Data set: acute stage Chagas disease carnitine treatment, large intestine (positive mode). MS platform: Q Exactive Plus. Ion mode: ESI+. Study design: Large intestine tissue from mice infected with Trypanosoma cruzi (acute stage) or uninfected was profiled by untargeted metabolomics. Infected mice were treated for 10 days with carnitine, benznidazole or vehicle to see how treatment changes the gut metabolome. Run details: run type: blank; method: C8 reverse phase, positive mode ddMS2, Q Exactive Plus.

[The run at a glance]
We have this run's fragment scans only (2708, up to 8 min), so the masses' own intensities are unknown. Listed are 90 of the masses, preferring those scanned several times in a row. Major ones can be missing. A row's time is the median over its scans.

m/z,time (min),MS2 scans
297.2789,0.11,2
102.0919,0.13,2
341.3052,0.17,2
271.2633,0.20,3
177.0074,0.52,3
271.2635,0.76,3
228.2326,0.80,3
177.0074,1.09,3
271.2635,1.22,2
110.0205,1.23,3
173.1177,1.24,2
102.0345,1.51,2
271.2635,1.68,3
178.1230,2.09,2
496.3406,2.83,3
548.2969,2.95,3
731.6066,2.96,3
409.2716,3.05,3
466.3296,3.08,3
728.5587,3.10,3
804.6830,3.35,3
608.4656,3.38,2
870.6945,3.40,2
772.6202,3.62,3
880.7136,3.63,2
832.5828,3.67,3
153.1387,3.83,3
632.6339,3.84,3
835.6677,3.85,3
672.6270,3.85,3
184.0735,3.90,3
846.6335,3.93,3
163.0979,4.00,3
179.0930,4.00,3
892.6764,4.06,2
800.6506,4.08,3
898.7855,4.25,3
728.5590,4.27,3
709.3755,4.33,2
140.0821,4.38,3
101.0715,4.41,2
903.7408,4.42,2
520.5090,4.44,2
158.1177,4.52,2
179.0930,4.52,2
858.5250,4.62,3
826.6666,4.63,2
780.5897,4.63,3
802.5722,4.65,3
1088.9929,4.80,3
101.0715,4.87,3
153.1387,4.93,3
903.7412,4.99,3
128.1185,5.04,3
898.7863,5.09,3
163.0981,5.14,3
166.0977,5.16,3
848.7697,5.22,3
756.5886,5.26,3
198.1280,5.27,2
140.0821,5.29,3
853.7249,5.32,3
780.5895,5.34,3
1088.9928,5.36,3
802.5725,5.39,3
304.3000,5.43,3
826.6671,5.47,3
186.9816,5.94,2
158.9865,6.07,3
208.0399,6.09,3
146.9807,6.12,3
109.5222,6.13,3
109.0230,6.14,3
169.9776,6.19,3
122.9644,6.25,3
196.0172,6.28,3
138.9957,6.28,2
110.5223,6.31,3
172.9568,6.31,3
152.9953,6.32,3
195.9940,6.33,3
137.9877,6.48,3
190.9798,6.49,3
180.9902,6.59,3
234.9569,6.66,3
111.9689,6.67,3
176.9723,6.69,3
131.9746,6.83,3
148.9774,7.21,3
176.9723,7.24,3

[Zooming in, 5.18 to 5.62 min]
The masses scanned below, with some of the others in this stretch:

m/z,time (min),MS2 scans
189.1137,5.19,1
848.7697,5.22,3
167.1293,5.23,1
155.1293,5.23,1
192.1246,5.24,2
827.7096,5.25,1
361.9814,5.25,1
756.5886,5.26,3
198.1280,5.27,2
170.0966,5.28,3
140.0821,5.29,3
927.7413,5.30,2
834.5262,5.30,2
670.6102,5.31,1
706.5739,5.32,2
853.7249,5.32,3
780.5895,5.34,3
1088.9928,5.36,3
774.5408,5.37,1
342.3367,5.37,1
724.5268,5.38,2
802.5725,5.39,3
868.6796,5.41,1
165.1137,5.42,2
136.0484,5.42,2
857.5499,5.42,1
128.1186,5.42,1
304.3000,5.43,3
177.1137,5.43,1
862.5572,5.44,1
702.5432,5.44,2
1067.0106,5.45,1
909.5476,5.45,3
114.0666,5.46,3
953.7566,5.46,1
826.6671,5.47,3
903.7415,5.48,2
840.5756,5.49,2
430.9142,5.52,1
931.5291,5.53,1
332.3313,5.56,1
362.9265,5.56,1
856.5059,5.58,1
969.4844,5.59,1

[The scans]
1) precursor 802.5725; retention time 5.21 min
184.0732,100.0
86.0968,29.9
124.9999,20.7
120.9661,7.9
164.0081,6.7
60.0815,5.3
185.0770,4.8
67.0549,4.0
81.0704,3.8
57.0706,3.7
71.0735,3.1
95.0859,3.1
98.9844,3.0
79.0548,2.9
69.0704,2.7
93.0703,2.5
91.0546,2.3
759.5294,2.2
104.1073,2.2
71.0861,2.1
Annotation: Fragments: 184.0732 C5H15NO4P+, 124.9999 C2H6O4P+, 86.0968 C5H12N+, 67.0549 C5H7+, 60.0815 C3H10N+. Level 4: C47H81NO7P+.

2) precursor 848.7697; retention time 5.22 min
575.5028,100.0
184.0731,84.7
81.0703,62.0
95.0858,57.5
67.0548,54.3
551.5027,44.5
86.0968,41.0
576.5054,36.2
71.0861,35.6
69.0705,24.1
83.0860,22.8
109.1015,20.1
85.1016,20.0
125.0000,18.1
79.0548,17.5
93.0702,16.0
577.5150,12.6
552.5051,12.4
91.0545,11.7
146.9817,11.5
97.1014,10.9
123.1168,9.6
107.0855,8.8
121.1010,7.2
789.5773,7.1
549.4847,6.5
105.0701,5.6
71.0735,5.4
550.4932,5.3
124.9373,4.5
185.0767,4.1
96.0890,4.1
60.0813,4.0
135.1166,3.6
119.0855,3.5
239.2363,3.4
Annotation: Assigned ions: 575.5028 C37H67O4+, 95.0858 C7H11+, 81.0703 C6H9+. Level 4: C53H102NO6+.

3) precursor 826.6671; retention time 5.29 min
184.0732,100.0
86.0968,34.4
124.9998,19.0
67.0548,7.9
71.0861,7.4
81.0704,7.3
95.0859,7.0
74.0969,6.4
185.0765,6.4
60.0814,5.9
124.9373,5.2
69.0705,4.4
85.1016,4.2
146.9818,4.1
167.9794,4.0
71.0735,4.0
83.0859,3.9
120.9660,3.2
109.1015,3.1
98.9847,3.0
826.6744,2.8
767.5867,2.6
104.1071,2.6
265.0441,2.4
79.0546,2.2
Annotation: Ion formula probably C46H94NNaO7P+. Class: Glycerophospholipids. This ion alone may not settle the call.

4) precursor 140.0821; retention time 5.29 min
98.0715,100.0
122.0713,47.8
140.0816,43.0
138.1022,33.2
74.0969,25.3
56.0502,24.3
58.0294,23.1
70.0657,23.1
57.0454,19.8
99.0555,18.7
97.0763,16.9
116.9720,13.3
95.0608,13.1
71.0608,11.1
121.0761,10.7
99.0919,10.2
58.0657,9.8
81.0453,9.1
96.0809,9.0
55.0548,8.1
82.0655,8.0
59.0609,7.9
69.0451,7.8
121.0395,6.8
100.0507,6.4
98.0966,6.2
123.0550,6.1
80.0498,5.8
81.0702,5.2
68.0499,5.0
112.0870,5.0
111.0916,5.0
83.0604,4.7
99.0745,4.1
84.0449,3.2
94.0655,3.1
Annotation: Mass differences fit H2O to 122.0713, C2H2O to 98.0715, HNCO to 97.0763, CH3NO to 95.0608. Peaks explained: 122.0713 C6H8N3+, 98.0715 C4H8N3+, 56.0502 C3H6N+. C6H10N3O+; most likely C6H9N3O as [M+H]+. No structure assigned.

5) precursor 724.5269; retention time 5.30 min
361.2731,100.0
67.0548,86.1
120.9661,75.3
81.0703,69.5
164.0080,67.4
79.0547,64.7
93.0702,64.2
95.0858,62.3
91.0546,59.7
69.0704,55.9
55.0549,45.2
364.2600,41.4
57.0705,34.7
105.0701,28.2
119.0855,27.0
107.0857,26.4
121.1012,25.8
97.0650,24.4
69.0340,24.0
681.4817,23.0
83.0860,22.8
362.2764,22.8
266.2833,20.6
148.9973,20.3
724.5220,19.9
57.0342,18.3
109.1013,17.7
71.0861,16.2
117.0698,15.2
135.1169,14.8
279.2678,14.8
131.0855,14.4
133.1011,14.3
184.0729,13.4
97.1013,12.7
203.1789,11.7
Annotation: Composition C41H75NO7P+; not identified further. Class: Glycerophospholipids. A better scan would help confirm this.

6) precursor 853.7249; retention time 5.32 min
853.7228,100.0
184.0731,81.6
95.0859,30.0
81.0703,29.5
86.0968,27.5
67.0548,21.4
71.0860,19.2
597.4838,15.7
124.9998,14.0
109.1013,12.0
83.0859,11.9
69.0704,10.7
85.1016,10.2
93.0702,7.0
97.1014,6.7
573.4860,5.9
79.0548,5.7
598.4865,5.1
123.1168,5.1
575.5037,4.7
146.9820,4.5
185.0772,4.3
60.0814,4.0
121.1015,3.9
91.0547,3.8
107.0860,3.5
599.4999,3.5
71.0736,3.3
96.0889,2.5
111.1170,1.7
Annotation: By mass alone: 95.0859 C7H11+, 86.0968 C5H12N+, 81.0703 C6H9+, 71.0860 C5H11+, 67.0548 C5H7+.

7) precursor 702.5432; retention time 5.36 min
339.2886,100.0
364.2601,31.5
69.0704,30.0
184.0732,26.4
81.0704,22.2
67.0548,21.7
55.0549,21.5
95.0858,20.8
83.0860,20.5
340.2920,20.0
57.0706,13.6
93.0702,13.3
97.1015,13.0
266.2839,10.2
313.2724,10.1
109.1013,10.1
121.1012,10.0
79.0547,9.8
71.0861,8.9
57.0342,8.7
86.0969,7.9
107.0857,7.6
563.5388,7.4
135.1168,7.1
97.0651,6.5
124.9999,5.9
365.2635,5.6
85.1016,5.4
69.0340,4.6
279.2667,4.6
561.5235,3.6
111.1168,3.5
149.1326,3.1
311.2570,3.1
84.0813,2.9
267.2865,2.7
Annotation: Assigned product ions: 184.0732 C5H15NO4P+, 81.0704 C6H9+, 69.0704 C5H9+, 67.0548 C5H7+. Composition C39H77NO7P+; not identified further.

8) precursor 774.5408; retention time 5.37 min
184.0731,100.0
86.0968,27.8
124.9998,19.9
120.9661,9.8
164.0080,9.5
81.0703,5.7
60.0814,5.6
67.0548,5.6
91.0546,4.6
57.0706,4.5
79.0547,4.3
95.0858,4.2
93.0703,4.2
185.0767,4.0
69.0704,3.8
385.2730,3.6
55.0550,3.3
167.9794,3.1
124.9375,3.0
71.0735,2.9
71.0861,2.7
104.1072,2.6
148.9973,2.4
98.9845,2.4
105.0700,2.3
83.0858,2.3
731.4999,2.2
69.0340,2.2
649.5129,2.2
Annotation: Ion formula probably C45H77NO7P+. A better scan would help confirm this.

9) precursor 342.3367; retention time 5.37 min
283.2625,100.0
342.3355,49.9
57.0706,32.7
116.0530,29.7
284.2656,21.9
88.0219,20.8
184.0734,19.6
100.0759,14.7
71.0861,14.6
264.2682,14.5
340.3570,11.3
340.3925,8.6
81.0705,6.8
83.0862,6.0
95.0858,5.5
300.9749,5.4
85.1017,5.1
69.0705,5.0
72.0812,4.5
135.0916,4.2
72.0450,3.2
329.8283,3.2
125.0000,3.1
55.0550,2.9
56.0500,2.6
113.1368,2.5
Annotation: Mass differences fit C3H9N to 283.2625. Peaks explained: 100.0759 C5H10NO+, 57.0706 C4H9+. Ion formula probably C21H44NO2+.

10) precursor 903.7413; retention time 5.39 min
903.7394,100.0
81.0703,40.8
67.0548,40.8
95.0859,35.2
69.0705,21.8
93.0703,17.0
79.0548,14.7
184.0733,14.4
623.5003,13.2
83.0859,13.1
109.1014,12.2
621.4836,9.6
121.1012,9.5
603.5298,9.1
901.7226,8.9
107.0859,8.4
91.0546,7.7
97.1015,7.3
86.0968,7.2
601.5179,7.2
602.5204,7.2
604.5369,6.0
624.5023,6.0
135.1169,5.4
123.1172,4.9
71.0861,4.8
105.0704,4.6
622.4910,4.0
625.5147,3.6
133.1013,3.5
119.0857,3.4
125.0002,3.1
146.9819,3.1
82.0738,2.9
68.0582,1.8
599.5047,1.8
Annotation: By mass alone: 95.0859 C7H11+, 93.0703 C7H9+, 81.0703 C6H9+, 69.0705 C5H9+, 67.0548 C5H7+.

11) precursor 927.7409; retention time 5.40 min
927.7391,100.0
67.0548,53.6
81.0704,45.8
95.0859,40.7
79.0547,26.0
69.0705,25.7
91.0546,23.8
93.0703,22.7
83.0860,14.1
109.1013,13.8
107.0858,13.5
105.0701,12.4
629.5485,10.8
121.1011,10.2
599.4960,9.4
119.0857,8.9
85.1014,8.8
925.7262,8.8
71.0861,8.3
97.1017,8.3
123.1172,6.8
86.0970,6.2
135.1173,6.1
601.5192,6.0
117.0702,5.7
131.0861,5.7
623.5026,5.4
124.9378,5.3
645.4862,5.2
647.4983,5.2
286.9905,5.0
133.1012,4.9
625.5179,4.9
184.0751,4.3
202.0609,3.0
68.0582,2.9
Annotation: By mass alone: 95.0859 C7H11+, 81.0704 C6H9+, 79.0547 C6H7+, 69.0705 C5H9+, 67.0548 C5H7+.

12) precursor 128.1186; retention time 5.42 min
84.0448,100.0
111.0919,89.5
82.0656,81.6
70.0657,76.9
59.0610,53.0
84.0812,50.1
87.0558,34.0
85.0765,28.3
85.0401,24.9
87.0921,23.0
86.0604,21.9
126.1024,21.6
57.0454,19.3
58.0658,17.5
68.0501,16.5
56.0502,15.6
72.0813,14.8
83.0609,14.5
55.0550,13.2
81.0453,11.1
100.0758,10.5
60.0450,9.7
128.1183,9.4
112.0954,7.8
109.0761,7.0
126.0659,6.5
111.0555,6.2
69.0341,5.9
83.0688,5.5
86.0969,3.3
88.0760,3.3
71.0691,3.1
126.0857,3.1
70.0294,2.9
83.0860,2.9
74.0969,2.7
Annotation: Mass differences fit NH3 to 111.0919, C2H7N to 83.0609. Assigned ions: 111.0919 C6H11N2+, 82.0656 C5H8N+, 70.0657 C4H8N+. Composition C6H14N3+; not identified further.

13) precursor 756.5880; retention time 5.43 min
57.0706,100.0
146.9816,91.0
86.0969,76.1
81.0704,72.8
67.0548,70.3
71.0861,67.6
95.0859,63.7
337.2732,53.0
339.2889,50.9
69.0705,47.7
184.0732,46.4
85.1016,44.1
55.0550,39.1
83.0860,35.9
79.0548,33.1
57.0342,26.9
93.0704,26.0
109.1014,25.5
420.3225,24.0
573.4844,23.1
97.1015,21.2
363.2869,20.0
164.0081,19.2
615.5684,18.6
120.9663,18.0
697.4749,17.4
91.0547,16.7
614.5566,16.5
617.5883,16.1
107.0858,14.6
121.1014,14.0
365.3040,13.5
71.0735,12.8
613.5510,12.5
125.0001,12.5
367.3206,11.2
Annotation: Mass differences fit C2H8NO4P to 615.5684. By mass alone: 95.0859 C7H11+, 86.0969 C5H12N+, 81.0704 C6H9+, 71.0861 C5H11+, 67.0548 C5H7+.

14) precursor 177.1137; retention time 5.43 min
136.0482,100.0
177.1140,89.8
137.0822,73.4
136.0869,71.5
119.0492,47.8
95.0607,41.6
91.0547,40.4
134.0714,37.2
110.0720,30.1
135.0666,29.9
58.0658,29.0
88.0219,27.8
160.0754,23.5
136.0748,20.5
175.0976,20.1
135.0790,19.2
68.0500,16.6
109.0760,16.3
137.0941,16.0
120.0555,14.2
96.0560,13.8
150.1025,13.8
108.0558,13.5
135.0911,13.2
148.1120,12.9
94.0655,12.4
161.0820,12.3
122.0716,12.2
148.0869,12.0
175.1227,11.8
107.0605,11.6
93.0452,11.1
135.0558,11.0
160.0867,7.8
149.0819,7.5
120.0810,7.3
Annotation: Mass differences fit HCN to 150.1025, C3H6 to 135.0666. Assigned product ions: 137.0822 C6H9N4+, 136.0869 C7H10N3+. Composition C9H13N4+; not identified further.

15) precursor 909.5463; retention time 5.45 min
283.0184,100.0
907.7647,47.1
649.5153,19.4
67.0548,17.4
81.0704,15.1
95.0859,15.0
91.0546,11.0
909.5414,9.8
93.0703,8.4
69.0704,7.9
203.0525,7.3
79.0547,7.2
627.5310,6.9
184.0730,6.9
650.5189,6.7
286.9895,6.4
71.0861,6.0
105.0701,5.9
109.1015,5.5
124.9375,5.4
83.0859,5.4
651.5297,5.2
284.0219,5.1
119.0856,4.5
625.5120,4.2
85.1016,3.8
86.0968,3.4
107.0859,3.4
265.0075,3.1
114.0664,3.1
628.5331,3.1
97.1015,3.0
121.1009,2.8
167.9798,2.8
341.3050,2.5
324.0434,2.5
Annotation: Assigned ions: 95.0859 C7H11+, 93.0703 C7H9+, 91.0546 C7H7+, 81.0704 C6H9+, 69.0704 C5H9+, 67.0548 C5H7+. Ion formula probably C47H83NaO13P+.

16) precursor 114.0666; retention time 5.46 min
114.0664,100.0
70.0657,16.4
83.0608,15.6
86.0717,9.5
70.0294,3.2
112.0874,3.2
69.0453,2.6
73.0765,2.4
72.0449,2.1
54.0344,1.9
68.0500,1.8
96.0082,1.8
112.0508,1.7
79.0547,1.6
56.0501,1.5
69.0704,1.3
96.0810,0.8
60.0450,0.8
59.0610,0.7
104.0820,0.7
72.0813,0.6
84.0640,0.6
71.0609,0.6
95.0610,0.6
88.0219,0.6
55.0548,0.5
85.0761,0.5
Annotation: Mass differences fit CO to 86.0717, CH3NO to 69.0453. Fragment formulas: 86.0717 C3H8N3+, 70.0294 C3H4NO+, 69.0453 C3H5N2+. Composition C4H8N3O+; not identified further.

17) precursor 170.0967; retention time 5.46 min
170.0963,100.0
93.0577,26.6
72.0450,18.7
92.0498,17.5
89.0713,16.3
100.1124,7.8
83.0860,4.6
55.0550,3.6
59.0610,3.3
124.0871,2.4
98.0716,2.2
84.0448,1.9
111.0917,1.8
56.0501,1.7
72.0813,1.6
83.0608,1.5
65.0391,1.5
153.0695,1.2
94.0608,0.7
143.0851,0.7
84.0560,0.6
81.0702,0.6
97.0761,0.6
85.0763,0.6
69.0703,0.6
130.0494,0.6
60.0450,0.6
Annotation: Mass differences fit C6H6 to 92.0498. Assigned product ions: 92.0498 C6H6N+, 56.0501 C3H6N+, 55.0550 C4H7+. Composition C12H12N+; not identified further.

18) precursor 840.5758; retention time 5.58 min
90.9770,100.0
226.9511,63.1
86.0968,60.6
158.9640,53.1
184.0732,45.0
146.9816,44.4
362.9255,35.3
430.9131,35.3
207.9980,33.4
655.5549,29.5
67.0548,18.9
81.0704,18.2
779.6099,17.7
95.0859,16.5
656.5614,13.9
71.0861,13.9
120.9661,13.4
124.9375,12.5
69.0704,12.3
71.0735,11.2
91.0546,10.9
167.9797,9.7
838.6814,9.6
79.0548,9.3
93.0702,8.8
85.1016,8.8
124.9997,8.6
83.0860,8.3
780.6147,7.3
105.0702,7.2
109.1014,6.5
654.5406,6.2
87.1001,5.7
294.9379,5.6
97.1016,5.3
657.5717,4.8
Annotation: Ion formula probably C46H83NO10P+. Some main peaks are unassigned, so the spectrum may be mixed.

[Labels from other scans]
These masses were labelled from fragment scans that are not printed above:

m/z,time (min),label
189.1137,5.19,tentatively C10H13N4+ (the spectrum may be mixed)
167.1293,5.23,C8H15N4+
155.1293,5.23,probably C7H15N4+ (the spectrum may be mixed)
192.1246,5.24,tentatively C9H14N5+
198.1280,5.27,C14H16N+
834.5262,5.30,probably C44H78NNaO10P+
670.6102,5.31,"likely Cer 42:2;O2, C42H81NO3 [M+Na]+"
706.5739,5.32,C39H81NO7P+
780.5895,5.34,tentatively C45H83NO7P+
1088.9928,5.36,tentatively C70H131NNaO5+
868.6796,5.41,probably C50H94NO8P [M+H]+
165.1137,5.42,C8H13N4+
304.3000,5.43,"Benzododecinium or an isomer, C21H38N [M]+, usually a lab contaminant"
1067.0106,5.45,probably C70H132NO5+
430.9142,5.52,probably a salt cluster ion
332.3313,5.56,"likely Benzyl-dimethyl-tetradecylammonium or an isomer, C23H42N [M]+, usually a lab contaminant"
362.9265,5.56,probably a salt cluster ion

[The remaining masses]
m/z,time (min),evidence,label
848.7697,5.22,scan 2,C53H102NO6+
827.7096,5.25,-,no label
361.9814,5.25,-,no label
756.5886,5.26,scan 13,no label
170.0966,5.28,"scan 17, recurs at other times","probably C12H12N+ (perhaps background, or a peak's tail)"
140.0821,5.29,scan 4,probably C6H9N3O [M+H]+
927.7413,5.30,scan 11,no label
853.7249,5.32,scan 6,no label
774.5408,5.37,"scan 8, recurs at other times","tentatively C45H77NO7P+ (perhaps background, or a peak's tail)"
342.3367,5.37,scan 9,tentatively C21H44NO2+
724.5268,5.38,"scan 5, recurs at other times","probably C41H75NO7P+ (perhaps background, or a peak's tail)"
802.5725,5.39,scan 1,C47H81NO7P+
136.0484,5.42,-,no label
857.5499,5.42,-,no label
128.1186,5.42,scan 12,C6H14N3+
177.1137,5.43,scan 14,C9H13N4+
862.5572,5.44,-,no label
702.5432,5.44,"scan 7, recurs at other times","C39H77NO7P+ (perhaps background, or a peak's tail)"
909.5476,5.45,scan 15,tentatively C47H83NaO13P+
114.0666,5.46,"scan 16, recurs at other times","probably C4H8N3O+ (perhaps background, or a peak's tail)"
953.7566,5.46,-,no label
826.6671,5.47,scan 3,tentatively C46H94NNaO7P+
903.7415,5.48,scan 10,no label
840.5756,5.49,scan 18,tentatively C46H83NO10P+ (the spectrum may be mixed)
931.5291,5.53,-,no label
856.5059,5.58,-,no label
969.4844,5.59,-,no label